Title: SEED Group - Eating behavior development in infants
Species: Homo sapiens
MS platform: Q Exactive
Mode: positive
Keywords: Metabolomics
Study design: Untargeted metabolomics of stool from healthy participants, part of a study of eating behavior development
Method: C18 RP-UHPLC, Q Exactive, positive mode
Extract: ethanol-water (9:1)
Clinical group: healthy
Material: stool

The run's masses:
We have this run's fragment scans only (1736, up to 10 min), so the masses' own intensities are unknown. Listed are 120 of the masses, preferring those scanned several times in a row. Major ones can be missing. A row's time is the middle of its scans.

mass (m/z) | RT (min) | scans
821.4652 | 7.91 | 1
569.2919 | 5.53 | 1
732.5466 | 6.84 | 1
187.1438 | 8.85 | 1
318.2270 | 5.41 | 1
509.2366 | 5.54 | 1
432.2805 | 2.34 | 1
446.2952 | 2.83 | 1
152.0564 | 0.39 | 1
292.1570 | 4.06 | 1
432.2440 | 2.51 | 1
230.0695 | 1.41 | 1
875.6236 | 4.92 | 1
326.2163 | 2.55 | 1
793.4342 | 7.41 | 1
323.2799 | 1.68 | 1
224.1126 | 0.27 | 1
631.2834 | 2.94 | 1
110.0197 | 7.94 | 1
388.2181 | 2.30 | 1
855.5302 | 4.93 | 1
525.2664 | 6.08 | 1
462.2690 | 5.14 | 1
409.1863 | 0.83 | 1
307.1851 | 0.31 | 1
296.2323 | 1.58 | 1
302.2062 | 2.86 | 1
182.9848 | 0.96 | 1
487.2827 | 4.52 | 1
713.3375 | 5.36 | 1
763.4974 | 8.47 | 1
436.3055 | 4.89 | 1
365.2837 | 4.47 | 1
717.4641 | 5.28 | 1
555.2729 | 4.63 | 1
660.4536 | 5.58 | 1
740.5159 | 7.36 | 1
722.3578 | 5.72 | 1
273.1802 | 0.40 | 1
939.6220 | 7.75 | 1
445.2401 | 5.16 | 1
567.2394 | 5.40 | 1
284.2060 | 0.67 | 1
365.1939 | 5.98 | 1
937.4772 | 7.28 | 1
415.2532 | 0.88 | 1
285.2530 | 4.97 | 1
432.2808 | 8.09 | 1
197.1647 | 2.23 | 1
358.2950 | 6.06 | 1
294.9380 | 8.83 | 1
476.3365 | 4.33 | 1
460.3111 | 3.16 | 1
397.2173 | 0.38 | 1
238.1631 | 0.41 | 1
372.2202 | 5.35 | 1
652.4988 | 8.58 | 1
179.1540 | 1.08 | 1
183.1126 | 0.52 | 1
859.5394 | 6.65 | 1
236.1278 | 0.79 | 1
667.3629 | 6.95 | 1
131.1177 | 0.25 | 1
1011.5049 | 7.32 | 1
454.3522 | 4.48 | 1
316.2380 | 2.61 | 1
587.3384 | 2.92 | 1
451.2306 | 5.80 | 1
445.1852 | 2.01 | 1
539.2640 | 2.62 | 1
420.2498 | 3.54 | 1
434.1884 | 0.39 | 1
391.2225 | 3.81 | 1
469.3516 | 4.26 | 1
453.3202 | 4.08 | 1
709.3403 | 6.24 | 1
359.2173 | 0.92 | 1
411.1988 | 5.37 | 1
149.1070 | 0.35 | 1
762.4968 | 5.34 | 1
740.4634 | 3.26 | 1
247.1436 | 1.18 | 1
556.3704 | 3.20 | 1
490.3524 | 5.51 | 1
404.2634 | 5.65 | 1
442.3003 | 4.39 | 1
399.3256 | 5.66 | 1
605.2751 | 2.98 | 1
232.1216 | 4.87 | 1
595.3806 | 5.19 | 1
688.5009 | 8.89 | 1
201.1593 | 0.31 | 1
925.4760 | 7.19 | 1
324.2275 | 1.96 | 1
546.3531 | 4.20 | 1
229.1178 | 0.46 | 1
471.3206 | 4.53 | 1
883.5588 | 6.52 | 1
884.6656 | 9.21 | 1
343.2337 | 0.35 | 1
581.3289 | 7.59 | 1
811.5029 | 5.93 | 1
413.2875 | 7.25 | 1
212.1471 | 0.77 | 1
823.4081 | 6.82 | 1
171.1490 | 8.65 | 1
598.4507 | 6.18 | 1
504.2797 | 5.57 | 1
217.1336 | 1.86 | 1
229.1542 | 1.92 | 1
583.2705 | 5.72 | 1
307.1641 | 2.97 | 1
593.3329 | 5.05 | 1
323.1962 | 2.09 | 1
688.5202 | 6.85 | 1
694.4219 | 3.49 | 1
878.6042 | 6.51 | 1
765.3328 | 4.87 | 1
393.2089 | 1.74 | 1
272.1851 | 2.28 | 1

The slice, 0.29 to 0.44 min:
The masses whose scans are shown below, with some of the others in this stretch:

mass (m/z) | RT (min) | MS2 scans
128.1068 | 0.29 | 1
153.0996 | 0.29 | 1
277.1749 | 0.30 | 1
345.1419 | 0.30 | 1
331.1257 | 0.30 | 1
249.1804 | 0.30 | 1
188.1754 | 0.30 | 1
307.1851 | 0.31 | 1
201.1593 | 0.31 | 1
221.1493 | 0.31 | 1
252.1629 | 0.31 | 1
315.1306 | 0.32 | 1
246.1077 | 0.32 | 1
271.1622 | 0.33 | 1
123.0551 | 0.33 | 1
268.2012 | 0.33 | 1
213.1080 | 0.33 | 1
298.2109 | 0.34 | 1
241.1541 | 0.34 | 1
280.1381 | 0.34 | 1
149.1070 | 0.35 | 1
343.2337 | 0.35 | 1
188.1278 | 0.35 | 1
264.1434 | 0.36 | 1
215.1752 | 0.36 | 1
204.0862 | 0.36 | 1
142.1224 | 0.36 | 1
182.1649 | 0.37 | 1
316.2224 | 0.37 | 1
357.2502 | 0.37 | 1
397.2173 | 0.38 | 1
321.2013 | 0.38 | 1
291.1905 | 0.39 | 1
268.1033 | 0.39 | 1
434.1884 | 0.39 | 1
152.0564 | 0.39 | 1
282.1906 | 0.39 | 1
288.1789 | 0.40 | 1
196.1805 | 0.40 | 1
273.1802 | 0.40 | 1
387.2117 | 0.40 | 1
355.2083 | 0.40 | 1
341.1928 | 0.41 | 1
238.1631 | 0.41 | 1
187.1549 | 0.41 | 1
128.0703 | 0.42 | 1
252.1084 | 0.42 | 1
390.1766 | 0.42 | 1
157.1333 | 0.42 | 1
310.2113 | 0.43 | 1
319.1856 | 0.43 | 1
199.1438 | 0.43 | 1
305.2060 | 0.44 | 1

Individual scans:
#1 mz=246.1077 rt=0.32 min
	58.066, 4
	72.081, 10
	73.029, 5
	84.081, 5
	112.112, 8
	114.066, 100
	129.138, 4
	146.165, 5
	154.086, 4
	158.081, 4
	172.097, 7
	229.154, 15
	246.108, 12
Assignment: Ion C9H16N3O5+, likely [M+H]+ of C9H15N3O5; structure open. A better scan would help confirm this.
Peak formulas, by exact mass: 246.108 C9H16N3O5+ precursor; 172.097 C8H14NO3+ (CH2N2O2 lost); 114.066 C4H8N3O+; 112.112 C7H14N+; 84.081 C5H10N+; 73.029 C3H5O2+; 72.081 C4H10N+; 58.066 C3H8N+

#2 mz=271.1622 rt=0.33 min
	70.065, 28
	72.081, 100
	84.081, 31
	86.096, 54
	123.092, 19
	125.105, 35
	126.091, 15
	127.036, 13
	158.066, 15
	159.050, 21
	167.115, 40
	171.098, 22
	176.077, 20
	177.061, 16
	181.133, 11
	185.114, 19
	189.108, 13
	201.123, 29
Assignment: Precursor loses C6H10O4 to 125.105. By mass alone: 86.096 C5H12N+, 84.081 C5H10N+, 72.081 C4H10N+, 70.065 C4H8N+. Often a marker: 86.096 (leucine or isoleucine immonium), 84.081 (lysine or pipecolate immonium), 70.065 (proline immonium); isomers are possible.

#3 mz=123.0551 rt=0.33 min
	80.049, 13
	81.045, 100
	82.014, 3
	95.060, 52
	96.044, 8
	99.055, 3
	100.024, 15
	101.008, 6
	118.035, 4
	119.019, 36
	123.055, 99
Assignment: [M+H]+ of C6H6N2O; best candidate, uncertain: 2-Acetylpyrazine, CC(=O)c1cnccn1.
Possible structures (probability): 2-Acetylpyrazine, CC(=O)c1cnccn1 as [M+H]+ (0.51); imidazole propionate, O=C(O)CCc1c[nH]cn1 as [M+H-H2O]+ (0.24); none of these (0.25)
Peak formulas, by exact mass: 123.055 C6H7N2O+ precursor; 96.044 C5H6NO+ (HCN lost); 95.060 C5H7N2+ (CO lost); 81.045 C4H5N2+ (C2H2O lost); 80.049 C5H6N+ (HNCO lost)

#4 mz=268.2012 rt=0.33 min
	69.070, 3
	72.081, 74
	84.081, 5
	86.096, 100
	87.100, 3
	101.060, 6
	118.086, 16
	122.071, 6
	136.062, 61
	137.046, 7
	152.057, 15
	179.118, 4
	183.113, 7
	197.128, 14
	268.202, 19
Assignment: Tentative composition C14H26N3O2+. A better scan would help confirm this.
Peak formulas, by exact mass: 268.202 C14H26N3O2+ precursor; 197.128 C10H17N2O2+ (C4H9N lost); 183.113 C9H15N2O2+ (C5H11N lost); 179.118 C10H15N2O+ (C4H11NO lost); 122.071 C6H8N3+; 118.086 C5H12NO2+; 101.060 C5H9O2+; 86.096 C5H12N+; 84.081 C5H10N+; 72.081 C4H10N+

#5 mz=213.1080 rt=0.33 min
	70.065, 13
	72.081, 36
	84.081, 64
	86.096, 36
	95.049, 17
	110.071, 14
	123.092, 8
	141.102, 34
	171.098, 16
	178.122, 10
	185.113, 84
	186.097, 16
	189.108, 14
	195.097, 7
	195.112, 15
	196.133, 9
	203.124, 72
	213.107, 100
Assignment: Precursor loses HCN to 186.097, CO to 185.113, C2H2O to 171.098. By mass alone: 110.071 C5H8N3+. Often a marker: 110.071 (histidine immonium); isomers are possible.

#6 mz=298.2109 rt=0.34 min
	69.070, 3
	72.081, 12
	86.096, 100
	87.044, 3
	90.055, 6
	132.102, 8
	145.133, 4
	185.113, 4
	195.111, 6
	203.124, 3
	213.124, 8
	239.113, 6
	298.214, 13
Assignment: By mass alone: 132.102 C6H14NO2+, 90.055 C3H8NO2+, 86.096 C5H12N+, 72.081 C4H10N+. Often a marker: 86.096 (leucine or isoleucine immonium); isomers are possible.

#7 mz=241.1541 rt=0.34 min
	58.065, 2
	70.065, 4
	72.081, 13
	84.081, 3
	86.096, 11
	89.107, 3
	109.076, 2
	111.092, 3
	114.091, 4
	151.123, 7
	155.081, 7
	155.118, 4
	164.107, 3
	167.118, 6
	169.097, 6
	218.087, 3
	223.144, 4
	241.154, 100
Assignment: The ion is C12H21N2O3+. A better scan would help confirm this.
Peak formulas, by exact mass: 241.154 C12H21N2O3+ precursor; 223.144 C12H19N2O2+ (H2O lost); 169.097 C8H13N2O2+ (C4H8O lost); 167.118 C9H15N2O+ (C3H6O2 lost); 164.107 C10H14NO+ (C2H7NO2 lost); 155.118 C8H15N2O+ (C4H6O2 lost); 155.081 C7H11N2O2+ (C5H10O lost); 151.123 C9H15N2+ (C3H6O3 lost); 114.091 C6H12NO+; 111.092 C6H11N2+; 109.076 C6H9N2+; 89.107 C4H13N2+; 86.096 C5H12N+; 84.081 C5H10N+; 72.081 C4H10N+; 70.065 C4H8N+; 58.065 C3H8N+

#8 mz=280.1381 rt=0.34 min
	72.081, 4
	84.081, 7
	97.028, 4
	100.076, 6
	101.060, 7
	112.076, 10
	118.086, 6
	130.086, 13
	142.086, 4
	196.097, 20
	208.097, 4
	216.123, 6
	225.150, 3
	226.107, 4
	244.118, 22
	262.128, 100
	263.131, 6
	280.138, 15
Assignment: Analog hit: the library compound | CC(CO)NC(C=O)C(O)C(O)C(O)CO | [M+H]+ | delta +42.0106 | +C2H2O. Formula C11H21NO7, [M+H]+. Treat the relationship as a lead only.
Peak formulas, by exact mass: 280.138 C11H22NO7+ precursor; 262.128 C11H20NO6+ (H2O lost); 244.118 C11H18NO5+ (2 H2O lost); 226.107 C11H16NO4+ (3 H2O lost); 216.123 C10H18NO4+ (CH2O2 + H2O lost); 208.097 C11H14NO3+; 196.097 C10H14NO3+; 142.086 C7H12NO2+; 130.086 C6H12NO2+; 118.086 C5H12NO2+; 112.076 C6H10NO+; 100.076 C5H10NO+; 97.028 C5H5O2+; 84.081 C5H10N+

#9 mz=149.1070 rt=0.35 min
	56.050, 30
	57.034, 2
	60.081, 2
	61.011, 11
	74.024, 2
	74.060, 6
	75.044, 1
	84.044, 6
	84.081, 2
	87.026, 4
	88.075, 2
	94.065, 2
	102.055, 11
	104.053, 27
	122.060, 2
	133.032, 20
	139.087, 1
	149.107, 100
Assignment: The ion is C9H13N2+. A better scan would help confirm this.

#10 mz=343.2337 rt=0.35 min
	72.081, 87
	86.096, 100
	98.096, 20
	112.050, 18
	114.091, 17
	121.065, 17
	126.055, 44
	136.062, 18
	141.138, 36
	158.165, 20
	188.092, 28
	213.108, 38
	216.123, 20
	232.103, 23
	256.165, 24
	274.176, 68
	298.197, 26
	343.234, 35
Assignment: Tentative composition C16H31N4O4+.
Peak formulas, by exact mass: 343.234 C16H31N4O4+ precursor; 274.176 C12H24N3O4+ (C4H7N lost); 256.165 C12H22N3O3+ (C4H9NO lost); 216.123 C10H18NO4+; 188.092 C8H14NO4+; 158.165 C8H20N3+; 141.138 C8H17N2+; 126.055 C6H8NO2+; 121.065 C8H9O+; 114.091 C6H12NO+; 112.050 C4H6N3O+; 98.096 C6H12N+; 86.096 C5H12N+; 72.081 C4H10N+

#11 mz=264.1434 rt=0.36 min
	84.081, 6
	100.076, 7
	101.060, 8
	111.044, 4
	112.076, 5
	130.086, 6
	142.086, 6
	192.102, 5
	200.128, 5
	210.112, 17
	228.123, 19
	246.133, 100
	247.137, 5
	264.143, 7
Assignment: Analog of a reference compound (CC(CO)NC(C=O)C(O)C(O)C(O)CO); mass difference +26.0157, +C2H2. Formula C11H21NO6, [M+H]+. Likely change: C2H2 more (two carbons and a double bond). The scaffold is a hypothesis.
Peak formulas, by exact mass: 264.143 C11H22NO6+ precursor; 246.133 C11H20NO5+ (H2O lost); 228.123 C11H18NO4+ (2 H2O lost); 210.112 C11H16NO3+ (3 H2O lost); 200.128 C10H18NO3+ (CH2O2 + H2O lost); 192.102 C11H14NO2+; 142.086 C7H12NO2+; 130.086 C6H12NO2+; 112.076 C6H10NO+; 111.044 C6H7O2+; 100.076 C5H10NO+; 84.081 C5H10N+

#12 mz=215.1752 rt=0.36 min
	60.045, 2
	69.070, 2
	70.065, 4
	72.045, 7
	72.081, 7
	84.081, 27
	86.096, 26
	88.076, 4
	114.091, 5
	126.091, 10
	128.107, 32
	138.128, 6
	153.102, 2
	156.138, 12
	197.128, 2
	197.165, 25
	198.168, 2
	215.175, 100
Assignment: Ion C11H23N2O2+, likely [M+H]+ of C11H22N2O2; structure open. Likely class: Carboxylic acids and derivatives.
Possible structures for C11H22N2O2 [M+H]+ (probability): CCCC(=O)NCCCCCNC(C)=O (in silico) (0.09); CC(=O)NCCCCCNC(C)C(C)=O (in silico) (0.03); none of these (0.88)
Peak formulas, by exact mass: 215.175 C11H23N2O2+ precursor; 197.165 C11H21N2O+ (H2O lost); 156.138 C9H18NO+ (C2H5NO lost); 153.102 C8H13N2O+; 138.128 C9H16N+ (C2H7NO2 lost); 128.107 C7H14NO+ (C4H9NO lost); 126.091 C7H12NO+ (C4H11NO lost); 114.091 C6H12NO+; 88.076 C4H10NO+; 86.096 C5H12N+; 84.081 C5H10N+; 72.081 C4H10N+; 72.045 C3H6NO+; 70.065 C4H8N+; 69.070 C5H9+; 60.045 C2H6NO+

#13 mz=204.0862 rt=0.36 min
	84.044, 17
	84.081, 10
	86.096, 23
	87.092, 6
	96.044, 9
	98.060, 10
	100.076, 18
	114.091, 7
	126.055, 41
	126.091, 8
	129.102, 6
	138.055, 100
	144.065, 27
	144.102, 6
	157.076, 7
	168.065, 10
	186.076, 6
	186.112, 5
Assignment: [M+H-H2O]+ of C8H15NO6; probably N-acetylglucosamine, CC(=O)NC1C(O)OC(CO)C(O)C1O or a near isomer. Likely class: Organooxygen compounds.
Possible structures for C8H15NO6 [M+H-H2O]+ (probability): N-acetylglucosamine, CC(=O)NC1C(O)OC(CO)C(O)C1O (0.42); N-Acetyl-D-Mannosamine, CC(=O)NC(C=O)C(O)C(O)C(O)CO (0.05); CC(=O)NC1C(O)C(O)OC(CO)C1O (0.04); none of these (0.49)
Peak formulas, by exact mass: 186.076 C8H12NO4+ (H2O lost); 168.065 C8H10NO3+ (2 H2O lost); 144.065 C6H10NO3+ (C2H4O2 lost); 138.055 C7H8NO2+; 126.091 C7H12NO+ (CH2O4 lost); 126.055 C6H8NO2+ (C2H6O3 lost); 114.091 C6H12NO+ (C2H2O4 lost); 100.076 C5H10NO+; 98.060 C5H8NO+; 96.044 C5H6NO+; 86.096 C5H12N+; 84.081 C5H10N+; 84.044 C4H6NO+

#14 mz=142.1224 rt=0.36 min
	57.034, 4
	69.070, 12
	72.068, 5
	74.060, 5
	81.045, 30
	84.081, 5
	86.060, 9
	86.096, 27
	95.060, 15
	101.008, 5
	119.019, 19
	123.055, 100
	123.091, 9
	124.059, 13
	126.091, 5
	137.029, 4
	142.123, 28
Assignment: Tentative composition C8H16NO+. Much of the strong signal is not assigned to this ion.

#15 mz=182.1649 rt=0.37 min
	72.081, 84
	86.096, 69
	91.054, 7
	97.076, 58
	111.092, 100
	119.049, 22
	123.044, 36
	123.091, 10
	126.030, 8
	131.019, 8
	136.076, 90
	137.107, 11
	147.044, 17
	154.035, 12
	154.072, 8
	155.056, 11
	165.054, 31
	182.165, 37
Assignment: Ion C10H20N3+, likely [M+H]+ of C10H19N3; structure open.
Peak formulas, by exact mass: 182.165 C10H20N3+ precursor; 137.107 C8H13N2+ (C2H7N lost); 123.091 C7H11N2+ (C3H9N lost); 111.092 C6H11N2+ (C4H9N lost); 97.076 C5H9N2+ (C5H11N lost); 91.054 C7H7+; 86.096 C5H12N+ (C5H8N2 lost); 72.081 C4H10N+

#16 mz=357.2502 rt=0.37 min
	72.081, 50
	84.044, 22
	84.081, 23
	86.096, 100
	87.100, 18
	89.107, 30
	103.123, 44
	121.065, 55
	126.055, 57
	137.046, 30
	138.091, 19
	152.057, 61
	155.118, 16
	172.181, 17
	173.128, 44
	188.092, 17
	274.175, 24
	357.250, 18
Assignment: By mass alone: 173.128 C8H17N2O2+, 172.181 C9H22N3+, 155.118 C8H15N2O+, 138.091 C8H12NO+, 137.046 C5H5N4O+, 126.055 C6H8NO2+, 121.065 C8H9O+, 103.123 C5H15N2+, 89.107 C4H13N2+, 86.096 C5H12N+, 84.081 C5H10N+, 84.044 C4H6NO+, 72.081 C4H10N+. Often a marker: 86.096 (leucine or isoleucine immonium), 84.081 (lysine or pipecolate immonium), 84.044 (glutamate or glutamine fragment); isomers are possible.

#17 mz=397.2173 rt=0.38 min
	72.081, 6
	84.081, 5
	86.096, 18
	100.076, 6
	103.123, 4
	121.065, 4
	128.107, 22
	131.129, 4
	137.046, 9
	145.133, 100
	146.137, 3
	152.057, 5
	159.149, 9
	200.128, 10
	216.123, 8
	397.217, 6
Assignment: Formula candidates: C16H33N2O9+, score 0.68. Assuming C16H33N2O9+: peaks explained: 216.123 C10H18NO4+, 200.128 C10H18NO3+, 159.149 C8H19N2O+, 145.133 C7H17N2O+, 128.107 C7H14NO+, 100.076 C5H10NO+, 86.096 C5H12N+, 84.081 C5H10N+, 72.081 C4H10N+.

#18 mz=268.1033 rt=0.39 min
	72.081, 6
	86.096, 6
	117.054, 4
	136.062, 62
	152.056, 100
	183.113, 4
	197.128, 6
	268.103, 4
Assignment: [M+H]+ of C10H13N5O4; probably Adenosine, Nc1ncnc2c1ncn2C1OC(CO)C(O)C1O or a near isomer.
Possible structures for C10H13N5O4 [M+H]+ (probability): Adenosine, Nc1ncnc2c1ncn2C1OC(CO)C(O)C1O (0.40); none of these (0.60)
Peak formulas, by exact mass: 268.103 C10H14N5O4+ precursor; 152.056 C5H6N5O+; 136.062 C5H6N5+; 72.081 C4H10N+

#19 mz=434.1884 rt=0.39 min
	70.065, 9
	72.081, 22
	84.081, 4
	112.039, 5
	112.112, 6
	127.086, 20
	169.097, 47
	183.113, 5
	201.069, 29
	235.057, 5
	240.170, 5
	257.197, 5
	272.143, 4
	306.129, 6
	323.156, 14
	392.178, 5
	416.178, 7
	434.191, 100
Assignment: Ion C17H32N5O4S2+, likely [M+H]+ of C17H31N5O4S2; structure open.
Peak formulas, by exact mass: 434.191 C17H32N5O4S2+ precursor; 416.178 C17H30N5O3S2+ (H2O lost); 392.178 C15H30N5O3S2+ (C2H2O lost); 323.156 C12H27N4O2S2+; 306.129 C12H24N3O2S2+; 272.143 C12H22N3O2S+; 257.197 C12H25N4O2+; 240.170 C12H22N3O2+; 183.113 C9H15N2O2+; 169.097 C8H13N2O2+; 127.086 C6H11N2O+; 112.112 C7H14N+; 112.039 C5H6NO2+; 84.081 C5H10N+; 72.081 C4H10N+; 70.065 C4H8N+

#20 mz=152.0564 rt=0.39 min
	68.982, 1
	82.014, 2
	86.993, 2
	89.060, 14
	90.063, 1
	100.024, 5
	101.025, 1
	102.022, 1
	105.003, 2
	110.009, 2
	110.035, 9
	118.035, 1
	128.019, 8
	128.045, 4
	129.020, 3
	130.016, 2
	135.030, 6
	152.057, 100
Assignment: The ion is C5H6N5O+.

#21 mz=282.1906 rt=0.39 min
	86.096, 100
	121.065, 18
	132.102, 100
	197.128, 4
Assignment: Ion C12H28NO6+, likely [M+H]+ of C12H27NO6; structure open.
Possible structures for C12H27NO6 [M+H]+ (probability): OCCOCCOCCOCCN(CCO)CCO (0.19); OCCOCCNCCOCCOCCOCCO (0.07); none of these (0.74)
Peak formulas, by exact mass: 132.102 C6H14NO2+; 121.065 C8H9O+; 86.096 C5H12N+

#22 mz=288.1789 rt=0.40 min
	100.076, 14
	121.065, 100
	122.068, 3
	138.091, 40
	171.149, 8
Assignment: By mass alone: 171.149 C9H19N2O+, 138.091 C8H12NO+, 100.076 C5H10NO+. Formula candidates: C13H23N5NaO+, score 0.08.

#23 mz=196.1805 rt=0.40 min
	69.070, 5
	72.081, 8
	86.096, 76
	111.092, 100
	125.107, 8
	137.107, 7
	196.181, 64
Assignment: Tentative composition C11H22N3+.
Possible structures for C11H21N3 [M+H]+ (probability): di(piperidin-1-yl)methanimine, N=C(N1CCCCC1)N1CCCCC1 (0.23); none of these (0.77)
Peak formulas, by exact mass: 196.181 C11H22N3+ precursor; 137.107 C8H13N2+ (C3H9N lost); 125.107 C7H13N2+ (C4H9N lost); 111.092 C6H11N2+ (C5H11N lost); 86.096 C5H12N+; 72.081 C4H10N+; 69.070 C5H9+

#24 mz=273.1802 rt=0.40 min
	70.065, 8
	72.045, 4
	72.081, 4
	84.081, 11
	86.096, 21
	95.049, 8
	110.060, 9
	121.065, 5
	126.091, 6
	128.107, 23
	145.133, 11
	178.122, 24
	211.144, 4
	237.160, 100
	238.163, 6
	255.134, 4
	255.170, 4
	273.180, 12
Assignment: Ion C13H25N2O4+, likely [M+H]+ of C13H24N2O4; structure open.
Peak formulas, by exact mass: 273.180 C13H25N2O4+ precursor; 237.160 C13H21N2O2+ (2 H2O lost); 178.122 C11H16NO+; 145.133 C7H17N2O+; 128.107 C7H14NO+; 126.091 C7H12NO+; 121.065 C8H9O+; 110.060 C6H8NO+; 95.049 C6H7O+; 86.096 C5H12N+; 84.081 C5H10N+; 72.081 C4H10N+; 72.045 C3H6NO+; 70.065 C4H8N+

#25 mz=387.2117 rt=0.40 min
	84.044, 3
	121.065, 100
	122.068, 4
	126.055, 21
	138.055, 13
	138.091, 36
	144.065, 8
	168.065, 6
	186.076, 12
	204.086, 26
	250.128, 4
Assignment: Tentative composition C18H31N2O7+.
Peak formulas, by exact mass: 250.128 C10H20NO6+; 204.086 C8H14NO5+; 186.076 C8H12NO4+; 168.065 C8H10NO3+; 144.065 C6H10NO3+; 138.091 C8H12NO+; 138.055 C7H8NO2+; 126.055 C6H8NO2+; 121.065 C8H9O+

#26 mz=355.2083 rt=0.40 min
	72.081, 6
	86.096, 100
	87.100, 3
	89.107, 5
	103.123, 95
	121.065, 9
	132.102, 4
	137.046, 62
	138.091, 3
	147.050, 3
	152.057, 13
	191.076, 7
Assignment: By mass alone: 137.046 C5H5N4O+, 121.065 C8H9O+, 103.123 C5H15N2+, 89.107 C4H13N2+, 86.096 C5H12N+, 72.081 C4H10N+. Often a marker: 86.096 (leucine or isoleucine immonium); isomers are possible.

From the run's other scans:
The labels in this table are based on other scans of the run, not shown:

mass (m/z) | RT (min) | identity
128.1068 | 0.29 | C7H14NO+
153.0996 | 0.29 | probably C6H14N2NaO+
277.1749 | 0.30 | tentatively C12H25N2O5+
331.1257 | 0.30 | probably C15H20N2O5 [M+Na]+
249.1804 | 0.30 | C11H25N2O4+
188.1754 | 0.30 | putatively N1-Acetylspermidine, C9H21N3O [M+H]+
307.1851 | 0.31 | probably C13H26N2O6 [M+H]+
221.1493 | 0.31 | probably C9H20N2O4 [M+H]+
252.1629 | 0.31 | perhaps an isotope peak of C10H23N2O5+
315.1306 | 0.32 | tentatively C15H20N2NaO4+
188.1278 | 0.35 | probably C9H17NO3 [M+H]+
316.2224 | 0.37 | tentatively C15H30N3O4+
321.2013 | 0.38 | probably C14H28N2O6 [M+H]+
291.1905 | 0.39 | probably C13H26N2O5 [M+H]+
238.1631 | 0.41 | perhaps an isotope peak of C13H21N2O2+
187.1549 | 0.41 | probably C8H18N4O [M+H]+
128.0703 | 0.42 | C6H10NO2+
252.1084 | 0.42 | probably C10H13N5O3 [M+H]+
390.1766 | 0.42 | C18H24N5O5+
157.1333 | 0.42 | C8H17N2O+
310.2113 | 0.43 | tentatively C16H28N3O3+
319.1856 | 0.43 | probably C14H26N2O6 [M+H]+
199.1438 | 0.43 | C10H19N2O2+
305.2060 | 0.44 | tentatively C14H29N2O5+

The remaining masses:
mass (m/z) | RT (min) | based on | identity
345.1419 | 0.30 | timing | probably [M+K]+ of the molecule that gives 307.1851 (C13H26N2O6)
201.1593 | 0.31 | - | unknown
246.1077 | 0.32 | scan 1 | probably C9H15N3O5 [M+H]+
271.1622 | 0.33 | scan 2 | unknown
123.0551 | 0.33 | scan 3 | tentatively 2-Acetylpyrazine, C6H6N2O [M+H]+
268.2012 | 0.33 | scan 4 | tentatively C14H26N3O2+
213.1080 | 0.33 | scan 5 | unknown
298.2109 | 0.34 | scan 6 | unknown
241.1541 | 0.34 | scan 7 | probably C12H21N2O3+
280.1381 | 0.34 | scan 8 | probably C11H21NO7 [M+H]+
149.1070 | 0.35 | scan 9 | probably C9H13N2+
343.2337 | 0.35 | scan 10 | tentatively C16H31N4O4+
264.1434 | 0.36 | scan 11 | probably C11H21NO6 [M+H]+
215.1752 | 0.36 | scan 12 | probably C11H22N2O2 [M+H]+
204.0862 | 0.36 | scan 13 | likely N-acetylglucosamine or an isomer, C8H15NO6 [M+H-H2O]+
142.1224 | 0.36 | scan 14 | tentatively C8H16NO+ (the spectrum may be mixed)
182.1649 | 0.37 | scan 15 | probably C10H19N3 [M+H]+
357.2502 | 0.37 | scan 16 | unknown
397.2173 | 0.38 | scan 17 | unknown
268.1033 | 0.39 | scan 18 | likely Adenosine or an isomer, C10H13N5O4 [M+H]+
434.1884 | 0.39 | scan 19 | probably C17H31N5O4S2 [M+H]+
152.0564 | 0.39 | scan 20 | probably C5H6N5O+
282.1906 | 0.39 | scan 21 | probably C12H27NO6 [M+H]+
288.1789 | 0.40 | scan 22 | unknown
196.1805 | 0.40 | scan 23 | tentatively C11H22N3+
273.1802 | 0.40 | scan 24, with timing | probably [M+H-H2O]+ of the molecule that gives 291.1905 (C13H26N2O5)
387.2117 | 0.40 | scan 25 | tentatively C18H31N2O7+
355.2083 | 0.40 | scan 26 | unknown
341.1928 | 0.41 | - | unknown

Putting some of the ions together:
- At 0.31 min, 2 masses probably come from one molecule, C13H26N2O6: 307.1851 [M+H]+ and 345.1419 [M+K]+.
- At 0.39 min, 2 masses probably come from one molecule, C13H26N2O5: 291.1905 [M+H]+ and 273.1802 [M+H-H2O]+.